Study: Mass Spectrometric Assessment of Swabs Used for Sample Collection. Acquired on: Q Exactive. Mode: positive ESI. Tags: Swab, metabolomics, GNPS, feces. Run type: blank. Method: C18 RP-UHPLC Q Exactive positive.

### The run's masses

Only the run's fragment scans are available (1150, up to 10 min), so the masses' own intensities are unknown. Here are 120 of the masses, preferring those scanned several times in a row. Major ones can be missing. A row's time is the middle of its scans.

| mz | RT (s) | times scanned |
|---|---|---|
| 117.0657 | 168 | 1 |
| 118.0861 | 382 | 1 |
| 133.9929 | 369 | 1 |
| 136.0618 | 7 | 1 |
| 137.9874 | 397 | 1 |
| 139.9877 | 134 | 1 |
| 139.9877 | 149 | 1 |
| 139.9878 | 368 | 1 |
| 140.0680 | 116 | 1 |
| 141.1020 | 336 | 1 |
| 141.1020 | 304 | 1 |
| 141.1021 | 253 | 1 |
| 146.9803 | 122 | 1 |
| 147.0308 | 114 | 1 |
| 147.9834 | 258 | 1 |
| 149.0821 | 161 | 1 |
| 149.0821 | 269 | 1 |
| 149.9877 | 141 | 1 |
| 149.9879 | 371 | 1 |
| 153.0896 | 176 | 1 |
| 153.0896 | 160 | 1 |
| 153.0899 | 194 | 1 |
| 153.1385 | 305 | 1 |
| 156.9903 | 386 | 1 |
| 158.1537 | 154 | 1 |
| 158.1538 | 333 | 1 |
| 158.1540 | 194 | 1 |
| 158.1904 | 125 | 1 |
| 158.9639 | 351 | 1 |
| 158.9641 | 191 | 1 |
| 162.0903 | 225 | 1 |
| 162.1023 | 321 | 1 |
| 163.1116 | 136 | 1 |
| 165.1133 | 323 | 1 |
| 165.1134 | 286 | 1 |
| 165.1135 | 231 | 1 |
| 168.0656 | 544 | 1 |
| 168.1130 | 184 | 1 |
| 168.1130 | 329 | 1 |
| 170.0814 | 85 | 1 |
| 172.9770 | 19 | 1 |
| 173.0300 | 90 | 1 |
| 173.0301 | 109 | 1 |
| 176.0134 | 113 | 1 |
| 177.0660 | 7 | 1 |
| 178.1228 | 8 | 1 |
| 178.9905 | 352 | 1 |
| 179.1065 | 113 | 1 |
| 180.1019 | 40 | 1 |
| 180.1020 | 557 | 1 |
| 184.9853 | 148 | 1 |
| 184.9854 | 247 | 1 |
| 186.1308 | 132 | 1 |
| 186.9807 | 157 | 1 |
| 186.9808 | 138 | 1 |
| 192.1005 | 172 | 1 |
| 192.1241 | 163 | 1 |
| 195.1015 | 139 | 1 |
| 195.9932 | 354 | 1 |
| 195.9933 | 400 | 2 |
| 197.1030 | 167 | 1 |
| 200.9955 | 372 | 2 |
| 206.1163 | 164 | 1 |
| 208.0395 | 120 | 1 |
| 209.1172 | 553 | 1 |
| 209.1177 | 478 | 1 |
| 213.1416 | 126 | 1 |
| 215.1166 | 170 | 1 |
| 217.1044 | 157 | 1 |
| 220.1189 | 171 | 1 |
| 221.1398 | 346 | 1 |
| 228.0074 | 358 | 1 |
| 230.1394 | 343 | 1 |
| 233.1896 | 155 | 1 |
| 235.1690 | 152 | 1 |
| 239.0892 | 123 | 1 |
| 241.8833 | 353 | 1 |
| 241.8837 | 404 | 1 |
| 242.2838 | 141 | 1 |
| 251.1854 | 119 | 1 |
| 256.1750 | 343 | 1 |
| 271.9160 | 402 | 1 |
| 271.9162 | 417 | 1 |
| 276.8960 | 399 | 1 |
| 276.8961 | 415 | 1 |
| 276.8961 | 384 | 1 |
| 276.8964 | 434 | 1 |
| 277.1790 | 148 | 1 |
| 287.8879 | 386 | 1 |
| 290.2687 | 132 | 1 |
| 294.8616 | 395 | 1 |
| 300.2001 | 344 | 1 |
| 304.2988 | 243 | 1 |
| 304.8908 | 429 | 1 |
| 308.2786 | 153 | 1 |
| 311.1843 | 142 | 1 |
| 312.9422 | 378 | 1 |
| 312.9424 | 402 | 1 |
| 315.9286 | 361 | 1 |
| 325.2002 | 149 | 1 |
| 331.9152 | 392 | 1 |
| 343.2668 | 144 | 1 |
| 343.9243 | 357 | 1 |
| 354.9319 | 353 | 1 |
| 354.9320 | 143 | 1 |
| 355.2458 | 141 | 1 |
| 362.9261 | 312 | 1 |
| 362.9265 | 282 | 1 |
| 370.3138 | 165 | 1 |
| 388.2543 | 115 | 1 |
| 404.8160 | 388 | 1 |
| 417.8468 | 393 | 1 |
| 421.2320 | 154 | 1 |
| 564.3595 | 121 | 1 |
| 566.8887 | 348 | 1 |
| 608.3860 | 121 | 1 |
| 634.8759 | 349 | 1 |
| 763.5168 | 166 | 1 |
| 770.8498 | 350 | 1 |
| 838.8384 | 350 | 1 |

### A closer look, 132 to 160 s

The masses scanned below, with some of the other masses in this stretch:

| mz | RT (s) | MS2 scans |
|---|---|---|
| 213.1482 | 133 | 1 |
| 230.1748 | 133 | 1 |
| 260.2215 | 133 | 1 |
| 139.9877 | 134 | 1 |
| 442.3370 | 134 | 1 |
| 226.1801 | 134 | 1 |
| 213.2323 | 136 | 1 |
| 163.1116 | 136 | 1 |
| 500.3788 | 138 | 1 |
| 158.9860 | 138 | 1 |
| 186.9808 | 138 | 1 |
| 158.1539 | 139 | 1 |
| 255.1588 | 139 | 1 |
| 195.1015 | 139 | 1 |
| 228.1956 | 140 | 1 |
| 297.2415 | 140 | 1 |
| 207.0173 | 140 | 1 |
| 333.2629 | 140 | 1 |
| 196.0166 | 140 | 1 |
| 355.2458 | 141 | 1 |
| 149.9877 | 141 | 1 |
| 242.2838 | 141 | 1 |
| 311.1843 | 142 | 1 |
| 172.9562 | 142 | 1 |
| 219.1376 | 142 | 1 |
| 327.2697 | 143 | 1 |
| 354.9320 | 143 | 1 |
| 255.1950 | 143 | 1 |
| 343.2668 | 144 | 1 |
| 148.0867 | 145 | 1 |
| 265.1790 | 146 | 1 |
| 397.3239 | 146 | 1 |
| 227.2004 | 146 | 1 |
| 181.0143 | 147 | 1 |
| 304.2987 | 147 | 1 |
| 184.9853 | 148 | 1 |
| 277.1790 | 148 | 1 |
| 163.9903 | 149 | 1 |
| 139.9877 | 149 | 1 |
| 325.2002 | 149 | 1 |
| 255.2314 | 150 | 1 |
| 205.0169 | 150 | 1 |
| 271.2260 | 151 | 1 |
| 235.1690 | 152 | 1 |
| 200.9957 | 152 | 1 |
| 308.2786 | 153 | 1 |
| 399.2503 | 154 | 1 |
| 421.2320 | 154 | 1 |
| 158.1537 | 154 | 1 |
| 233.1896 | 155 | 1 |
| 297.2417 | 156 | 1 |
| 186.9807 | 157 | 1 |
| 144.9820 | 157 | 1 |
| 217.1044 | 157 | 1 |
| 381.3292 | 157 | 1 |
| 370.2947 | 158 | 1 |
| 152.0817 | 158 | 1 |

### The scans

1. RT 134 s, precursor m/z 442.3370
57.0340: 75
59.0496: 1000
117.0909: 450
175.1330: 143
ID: [M+NH4]+ of C21H44O8, probably PPG (7), CC(O)COC(C)COC(C)COC(C)COC(C)COC(C)COC(C)CO. Class: Organooxygen compounds.
Possible structures for C21H44O8 [M+NH4]+ (probability): 0.86 PPG (7), CC(O)COC(C)COC(C)COC(C)COC(C)COC(C)COC(C)CO | 0.03 CC(O)COCC(C)OCC(C)OCC(C)OCC(C)OCC(C)OCC(C)O | 0.11 none of these
Peaks: 57.0340 C3H5O+ | 59.0496 C3H7O+ | 117.0909 C6H13O2+ | 175.1330 C9H19O3+

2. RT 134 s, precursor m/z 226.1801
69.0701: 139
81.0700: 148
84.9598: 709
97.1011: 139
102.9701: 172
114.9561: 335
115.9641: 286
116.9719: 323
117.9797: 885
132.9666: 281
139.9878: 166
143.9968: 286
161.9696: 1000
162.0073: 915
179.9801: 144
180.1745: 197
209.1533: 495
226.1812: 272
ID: The ion is C13H24NO2+. This scan alone may not settle the call. Some main peaks are unassigned, so the spectrum may be mixed.

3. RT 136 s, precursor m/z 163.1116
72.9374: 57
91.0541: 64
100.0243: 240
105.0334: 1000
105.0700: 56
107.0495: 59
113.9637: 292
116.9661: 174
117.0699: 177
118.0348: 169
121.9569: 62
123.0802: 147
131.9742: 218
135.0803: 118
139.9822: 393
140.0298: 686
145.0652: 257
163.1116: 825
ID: The ion is C11H15O+.

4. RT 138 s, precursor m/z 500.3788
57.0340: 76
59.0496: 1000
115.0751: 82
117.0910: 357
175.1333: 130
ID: [M+NH4]+ of C24H50O9, probably PPG (8), CC(O)COC(C)COC(C)COC(C)COC(C)COC(C)COC(C)COC(C)CO. Class: Organooxygen compounds.
Possible structures for C24H50O9 [M+NH4]+ (probability): 0.72 PPG (8), CC(O)COC(C)COC(C)COC(C)COC(C)COC(C)COC(C)COC(C)CO | 0.06 CC(O)COC(C)COC(C)COC(C)COCC(C)OCC(C)OCC(C)OCC(C)O | 0.22 none of these
Peaks: 57.0340 C3H5O+ | 59.0496 C3H7O+ | 115.0751 C6H11O2+ | 117.0910 C6H13O2+ | 175.1333 C9H19O3+

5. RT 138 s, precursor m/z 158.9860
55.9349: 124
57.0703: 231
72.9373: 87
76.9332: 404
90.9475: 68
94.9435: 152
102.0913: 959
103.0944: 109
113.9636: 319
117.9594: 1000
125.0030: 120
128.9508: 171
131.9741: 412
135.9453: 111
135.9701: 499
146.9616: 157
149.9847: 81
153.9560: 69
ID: Likely inorganic or metal-containing ion.

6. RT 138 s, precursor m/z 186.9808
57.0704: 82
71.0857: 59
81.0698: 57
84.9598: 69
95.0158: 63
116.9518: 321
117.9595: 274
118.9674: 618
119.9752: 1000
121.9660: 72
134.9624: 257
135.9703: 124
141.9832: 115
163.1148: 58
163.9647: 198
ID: Likely inorganic or metal-containing ion.

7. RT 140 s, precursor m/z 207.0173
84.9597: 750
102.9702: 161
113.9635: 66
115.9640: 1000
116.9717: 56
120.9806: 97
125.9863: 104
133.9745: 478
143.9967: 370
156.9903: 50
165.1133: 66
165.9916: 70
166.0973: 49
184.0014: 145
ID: Likely inorganic or metal-containing ion.

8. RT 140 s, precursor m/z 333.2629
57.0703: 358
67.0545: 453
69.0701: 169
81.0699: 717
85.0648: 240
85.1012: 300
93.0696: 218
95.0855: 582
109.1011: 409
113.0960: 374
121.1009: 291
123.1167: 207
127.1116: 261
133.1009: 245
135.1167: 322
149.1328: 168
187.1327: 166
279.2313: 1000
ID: Level 3: related to FA 18:1;O2, with +H2O (+18.0106 Da). 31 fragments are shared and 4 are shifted. Ion formula C18H37O5+. Most simply water added: a hydrated form, or a less dehydrated ion of the same compound, position undetermined. The link is tentative.
Peaks: 57.0703 C4H9+ | 67.0545 C5H7+ | 69.0701 C5H9+ | 81.0699 C6H9+ | 85.0648 C5H9O+ | 85.1012 C6H13+ | 93.0696 C7H9+ | 95.0855 C7H11+ | 109.1011 C8H13+ | 113.0960 C7H13O+ | 121.1009 C9H13+ | 123.1167 C9H15+ | 127.1116 C8H15O+ | 133.1009 C10H13+ | 135.1167 C10H15+ | 149.1328 C11H17+ | 187.1327 C10H19O3+ (loss of C8H18O2) | 279.2313 C18H31O2+ (loss of 3 H2O)

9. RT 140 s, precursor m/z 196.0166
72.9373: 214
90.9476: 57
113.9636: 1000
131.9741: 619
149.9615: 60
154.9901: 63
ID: Likely inorganic or metal-containing ion.

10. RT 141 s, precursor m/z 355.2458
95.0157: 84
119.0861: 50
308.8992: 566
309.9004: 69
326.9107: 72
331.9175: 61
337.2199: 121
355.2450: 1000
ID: The ion is C18H36NaO5+. Another ion of the same compound would help confirm this.

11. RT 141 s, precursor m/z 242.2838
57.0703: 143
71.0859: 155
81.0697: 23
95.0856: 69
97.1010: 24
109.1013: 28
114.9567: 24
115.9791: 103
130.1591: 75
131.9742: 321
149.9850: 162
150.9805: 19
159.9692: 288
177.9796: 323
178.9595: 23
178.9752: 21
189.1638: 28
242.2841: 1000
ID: The ion is C16H36N+.

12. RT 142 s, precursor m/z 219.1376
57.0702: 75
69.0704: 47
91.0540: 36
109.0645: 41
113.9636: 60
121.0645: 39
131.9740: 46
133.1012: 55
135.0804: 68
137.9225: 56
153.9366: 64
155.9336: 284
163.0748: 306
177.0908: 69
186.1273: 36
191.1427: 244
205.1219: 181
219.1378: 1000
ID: The ion is C14H19O2+.
Peaks: 57.0702 C4H9+ (loss of C10H10O2) | 69.0704 C5H9+ (loss of C9H10O2) | 91.0540 C7H7+ (loss of C7H12O2) | 109.0645 C7H9O+ (loss of C7H10O) | 121.0645 C8H9O+ (loss of C6H10O) | 133.1012 C10H13+ (loss of C4H6O2) | 135.0804 C9H11O+ (loss of C5H8O) | 163.0748 C10H11O2+ (loss of C4H8) | 177.0908 C11H13O2+ (loss of C3H6) | 191.1427 C13H19O+ (loss of CO) | 205.1219 C13H17O2+ (loss of CH2) | 219.1378 C14H19O2+ (precursor)

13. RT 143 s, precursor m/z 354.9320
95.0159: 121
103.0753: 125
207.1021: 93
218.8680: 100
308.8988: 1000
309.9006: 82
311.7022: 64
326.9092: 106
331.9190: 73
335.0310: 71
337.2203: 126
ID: Likely inorganic or metal-containing ion.

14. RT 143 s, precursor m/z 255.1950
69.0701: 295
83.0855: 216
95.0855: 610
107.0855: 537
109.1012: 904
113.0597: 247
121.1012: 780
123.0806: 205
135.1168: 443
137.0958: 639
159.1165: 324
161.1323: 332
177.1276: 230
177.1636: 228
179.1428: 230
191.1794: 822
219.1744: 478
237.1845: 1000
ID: The ion is C15H27O3+.
Peaks: 69.0701 C5H9+ (loss of C10H18O3) | 83.0855 C6H11+ (loss of C9H16O3) | 95.0855 C7H11+ (loss of C8H16O3) | 107.0855 C8H11+ (loss of C7H16O3) | 109.1012 C8H13+ (loss of C7H14O3) | 113.0597 C6H9O2+ (loss of C9H18O) | 121.1012 C9H13+ (loss of C6H14O3) | 123.0806 C8H11O+ (loss of C7H16O2) | 135.1168 C10H15+ (loss of C5H12O3) | 137.0958 C9H13O+ (loss of C6H14O2) | 159.1165 C12H15+ | 161.1323 C12H17+ | 177.1276 C12H17O+ | 177.1636 C13H21+ (loss of C2H6O3) | 179.1428 C12H19O+ (loss of C3H8O2) | 191.1794 C14H23+ (loss of CH2O2 + H2O) | 219.1744 C15H23O+ (loss of 2 H2O) | 237.1845 C15H25O2+ (loss of H2O)

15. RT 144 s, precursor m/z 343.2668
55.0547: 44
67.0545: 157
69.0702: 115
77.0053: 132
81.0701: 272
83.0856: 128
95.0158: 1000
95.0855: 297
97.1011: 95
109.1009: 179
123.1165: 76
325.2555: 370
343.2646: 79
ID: Ion C20H39O2S+, likely [M+H]+ of C20H38O2S; structure open.
Possible structures for C20H38O2S [M+H]+ (probability): 0.18 CCCCCC=CCC=CCCCCCCCCS(=O)CCO (in silico) | 0.82 none of these
Peaks: 55.0547 C4H7+ | 67.0545 C5H7+ | 69.0702 C5H9+ | 77.0053 C2H5OS+ | 81.0701 C6H9+ | 83.0856 C6H11+ | 95.0158 C2H7O2S+ | 95.0855 C7H11+ | 97.1011 C7H13+ | 109.1009 C8H13+ | 123.1165 C9H15+ | 325.2555 C20H37OS+ (loss of H2O) | 343.2646 C20H39O2S+ (precursor)

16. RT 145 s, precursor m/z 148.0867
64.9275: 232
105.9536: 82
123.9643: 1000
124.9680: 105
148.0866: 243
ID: Best ion formula, uncertain: C8H10N3+. This spectrum alone may not be enough to confirm it. Some main peaks are unassigned, so the spectrum may be mixed.

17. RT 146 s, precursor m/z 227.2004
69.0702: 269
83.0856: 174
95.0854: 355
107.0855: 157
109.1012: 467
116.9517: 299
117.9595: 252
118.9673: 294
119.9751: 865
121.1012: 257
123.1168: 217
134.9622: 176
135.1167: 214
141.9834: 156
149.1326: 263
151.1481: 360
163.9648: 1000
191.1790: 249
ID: Ion C14H27O2+, likely [M+H]+ of C14H26O2; structure open. Some main peaks are unassigned, so the spectrum may be mixed.

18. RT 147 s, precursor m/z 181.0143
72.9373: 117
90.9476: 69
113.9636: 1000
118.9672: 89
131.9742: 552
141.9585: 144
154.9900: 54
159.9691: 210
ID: Likely inorganic or metal-containing ion.

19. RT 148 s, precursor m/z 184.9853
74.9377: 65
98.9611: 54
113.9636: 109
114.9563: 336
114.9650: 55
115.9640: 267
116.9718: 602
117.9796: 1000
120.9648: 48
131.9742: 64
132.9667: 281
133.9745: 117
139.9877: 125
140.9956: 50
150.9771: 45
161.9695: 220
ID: Likely inorganic or metal-containing ion.

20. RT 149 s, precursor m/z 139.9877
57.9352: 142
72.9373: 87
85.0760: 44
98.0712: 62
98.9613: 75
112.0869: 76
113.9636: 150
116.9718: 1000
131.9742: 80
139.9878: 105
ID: Likely inorganic or metal-containing ion.

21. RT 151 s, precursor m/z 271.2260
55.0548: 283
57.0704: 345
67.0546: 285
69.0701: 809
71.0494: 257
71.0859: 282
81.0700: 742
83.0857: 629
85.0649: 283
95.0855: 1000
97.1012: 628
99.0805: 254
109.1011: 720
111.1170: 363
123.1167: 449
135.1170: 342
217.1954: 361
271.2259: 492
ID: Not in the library, but it fragments like FA 18:2;O offset by -26.0157 = -C2H2. 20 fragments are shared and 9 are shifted. Formula C16H30O3, [M+H]+. Suggests C2H2 fewer. The link is tentative.
Peaks: 55.0548 C4H7+ | 57.0704 C4H9+ | 67.0546 C5H7+ | 69.0701 C5H9+ | 71.0494 C4H7O+ | 71.0859 C5H11+ | 81.0700 C6H9+ (loss of C10H22O3) | 83.0857 C6H11+ (loss of C10H20O3) | 85.0649 C5H9O+ (loss of C11H22O2) | 95.0855 C7H11+ (loss of C9H20O3) | 97.1012 C7H13+ (loss of C9H18O3) | 99.0805 C6H11O+ (loss of C10H20O2) | 109.1011 C8H13+ (loss of C8H18O3) | 111.1170 C8H15+ (loss of C8H16O3) | 123.1167 C9H15+ (loss of C7H16O3) | 135.1170 C10H15+ | 217.1954 C16H25+ (loss of 3 H2O) | 271.2259 C16H31O3+ (precursor)

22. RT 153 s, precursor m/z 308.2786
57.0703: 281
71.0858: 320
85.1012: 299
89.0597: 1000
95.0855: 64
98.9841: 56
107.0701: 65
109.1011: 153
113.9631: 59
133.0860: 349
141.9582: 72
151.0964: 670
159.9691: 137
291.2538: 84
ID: Ion C16H38NO4+, likely [M+NH4]+ of C16H34O4; structure open. Class: Organooxygen compounds.
Possible structures for C16H34O4 [M+NH4]+ (probability): 0.49 2-[2-(2-decoxyethoxy)ethoxy]ethanol, CCCCCCCCCCOCCOCCOCCO | 0.14 2-[2-[2-(8-methylnonoxy)ethoxy]ethoxy]ethanol, CC(C)CCCCCCCOCCOCCOCCO | 0.06 2-[2-[2-(3-methylnonoxy)ethoxy]ethoxy]ethanol, CCCCCCC(C)CCOCCOCCOCCO | 0.04 2-[2-[2-(7-methylnonoxy)ethoxy]ethoxy]ethanol, CCC(C)CCCCCCOCCOCCOCCO | 0.27 none of these
Peaks: 57.0703 C4H9+ | 71.0858 C5H11+ | 85.1012 C6H13+ | 95.0855 C7H11+ | 107.0701 C4H11O3+ | 109.1011 C8H13+ | 151.0964 C6H15O4+ (loss of C10H23N) | 291.2538 C16H35O4+ (loss of NH3)

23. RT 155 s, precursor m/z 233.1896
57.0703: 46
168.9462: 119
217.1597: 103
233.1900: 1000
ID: Best ion formula, uncertain: C16H25O+.
Peaks: 57.0703 C4H9+ (loss of C12H16O) | 217.1597 C15H21O+ (loss of CH4) | 233.1900 C16H25O+ (precursor)

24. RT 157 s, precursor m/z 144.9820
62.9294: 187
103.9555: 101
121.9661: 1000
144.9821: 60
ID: Likely inorganic or metal-containing ion.

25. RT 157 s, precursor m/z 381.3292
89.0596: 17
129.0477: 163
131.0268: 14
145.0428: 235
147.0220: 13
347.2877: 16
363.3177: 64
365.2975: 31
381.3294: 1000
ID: Neutral losses: H2O to 363.3177. Small ions: 89.0596 C4H9O2+.

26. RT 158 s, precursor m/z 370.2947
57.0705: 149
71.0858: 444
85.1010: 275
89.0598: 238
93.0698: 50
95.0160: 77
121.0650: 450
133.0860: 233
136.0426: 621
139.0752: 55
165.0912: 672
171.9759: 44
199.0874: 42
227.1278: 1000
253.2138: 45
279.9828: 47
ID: Ion C21H40NO4+, likely [M+NH4]+ of C21H36O4; structure open. Class: Phenol ethers.
Possible structures for C21H36O4 [M+NH4]+ (probability): 0.29 CCCCCCC(C)(C)c1ccc(OCCOCCOCCO)cc1 | 0.71 none of these
Peaks: 57.0705 C4H9+ | 71.0858 C5H11+ | 85.1010 C6H13+ | 93.0698 C7H9+ | 121.0650 C8H9O+ | 139.0752 C8H11O2+ | 165.0912 C10H13O2+ | 227.1278 C12H19O4+ (loss of C9H21N)

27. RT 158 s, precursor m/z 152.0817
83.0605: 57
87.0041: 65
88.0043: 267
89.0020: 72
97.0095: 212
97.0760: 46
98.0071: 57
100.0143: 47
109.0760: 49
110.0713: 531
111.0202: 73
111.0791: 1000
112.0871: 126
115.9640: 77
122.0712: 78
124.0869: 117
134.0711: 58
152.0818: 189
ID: The ion is C7H10N3O+.
Peaks: 83.0605 C4H7N2+ (loss of C3H3NO) | 97.0760 C5H9N2+ (loss of C2HNO) | 109.0760 C6H9N2+ (loss of HNCO) | 110.0713 C5H8N3+ (loss of C2H2O) | 122.0712 C6H8N3+ (loss of CH2O) | 124.0869 C6H10N3+ (loss of CO) | 134.0711 C7H8N3+ (loss of H2O) | 152.0818 C7H10N3O+ (precursor)

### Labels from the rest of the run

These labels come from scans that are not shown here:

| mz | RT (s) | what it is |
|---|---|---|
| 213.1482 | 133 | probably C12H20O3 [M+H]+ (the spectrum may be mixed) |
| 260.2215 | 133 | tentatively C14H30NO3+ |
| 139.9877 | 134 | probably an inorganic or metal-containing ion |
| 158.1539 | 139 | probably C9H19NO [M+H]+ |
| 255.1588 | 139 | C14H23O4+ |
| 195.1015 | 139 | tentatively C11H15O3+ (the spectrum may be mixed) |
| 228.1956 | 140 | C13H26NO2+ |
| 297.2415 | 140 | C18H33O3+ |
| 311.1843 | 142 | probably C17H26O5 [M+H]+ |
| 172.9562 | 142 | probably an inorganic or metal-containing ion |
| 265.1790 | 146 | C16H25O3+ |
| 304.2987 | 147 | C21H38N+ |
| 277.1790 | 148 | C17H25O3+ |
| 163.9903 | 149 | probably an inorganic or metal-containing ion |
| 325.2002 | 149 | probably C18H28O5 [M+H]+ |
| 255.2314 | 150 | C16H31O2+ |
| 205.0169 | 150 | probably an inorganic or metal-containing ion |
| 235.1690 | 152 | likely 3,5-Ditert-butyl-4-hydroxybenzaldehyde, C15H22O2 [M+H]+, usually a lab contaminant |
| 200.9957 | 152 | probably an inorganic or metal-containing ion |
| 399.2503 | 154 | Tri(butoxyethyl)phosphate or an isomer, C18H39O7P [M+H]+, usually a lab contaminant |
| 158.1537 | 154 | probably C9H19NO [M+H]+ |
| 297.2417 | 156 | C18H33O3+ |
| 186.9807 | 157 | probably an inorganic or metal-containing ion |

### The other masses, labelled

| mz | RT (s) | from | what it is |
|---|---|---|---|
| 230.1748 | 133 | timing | probably [M+NH4]+ of the molecule that gives 213.1482 (C12H20O3) |
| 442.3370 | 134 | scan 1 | likely PPG (7), C21H44O8 [M+NH4]+, usually a lab contaminant |
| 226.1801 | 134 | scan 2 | probably C13H24NO2+ (the spectrum may be mixed) |
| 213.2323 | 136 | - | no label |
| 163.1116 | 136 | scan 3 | probably C11H15O+ |
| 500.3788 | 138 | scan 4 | likely PPG (8), C24H50O9 [M+NH4]+, usually a lab contaminant |
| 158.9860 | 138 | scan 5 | probably an inorganic or metal-containing ion |
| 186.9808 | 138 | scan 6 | probably an inorganic or metal-containing ion |
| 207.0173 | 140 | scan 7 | probably an inorganic or metal-containing ion |
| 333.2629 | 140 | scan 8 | C18H37O5+ |
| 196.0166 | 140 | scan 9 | probably an inorganic or metal-containing ion |
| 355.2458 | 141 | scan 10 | probably C18H36NaO5+ |
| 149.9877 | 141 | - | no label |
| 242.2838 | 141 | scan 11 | probably C16H36N+ |
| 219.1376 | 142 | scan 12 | C14H19O2+ |
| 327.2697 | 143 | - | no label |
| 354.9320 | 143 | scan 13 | probably an inorganic or metal-containing ion |
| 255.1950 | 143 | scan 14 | C15H27O3+ |
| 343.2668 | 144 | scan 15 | probably C20H38O2S [M+H]+ |
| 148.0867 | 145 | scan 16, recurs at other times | tentatively C8H10N3+ (the spectrum may be mixed) (perhaps background, or a peak's tail) |
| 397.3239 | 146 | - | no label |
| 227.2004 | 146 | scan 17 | probably C14H26O2 [M+H]+ (the spectrum may be mixed) |
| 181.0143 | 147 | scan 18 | probably an inorganic or metal-containing ion |
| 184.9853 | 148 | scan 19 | probably an inorganic or metal-containing ion |
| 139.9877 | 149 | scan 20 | probably an inorganic or metal-containing ion |
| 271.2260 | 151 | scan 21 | probably C16H30O3 [M+H]+ |
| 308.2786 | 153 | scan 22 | probably C16H34O4 [M+NH4]+ |
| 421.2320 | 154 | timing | probably [M+Na]+ of the molecule that gives 399.2503 (Tri(butoxyethyl)phosphate or an isomer), usually a lab contaminant |
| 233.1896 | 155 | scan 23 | tentatively C16H25O+ |
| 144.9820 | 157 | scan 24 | probably an inorganic or metal-containing ion |
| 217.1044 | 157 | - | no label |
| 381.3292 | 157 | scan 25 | no label |
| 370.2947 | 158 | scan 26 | probably C21H36O4 [M+NH4]+ |
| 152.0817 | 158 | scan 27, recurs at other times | C7H10N3O+ (perhaps background, or a peak's tail) |

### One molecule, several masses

- At 133 s, 2 masses probably come from one molecule, C12H20O3: 213.1482 [M+H]+ and 230.1748 [M+NH4]+.
- At 154 s, 2 masses probably come from one molecule, Tri(butoxyethyl)phosphate or an isomer (C18H39O7P), usually a lab contaminant: 399.2503 [M+H]+ and 421.2320 [M+Na]+.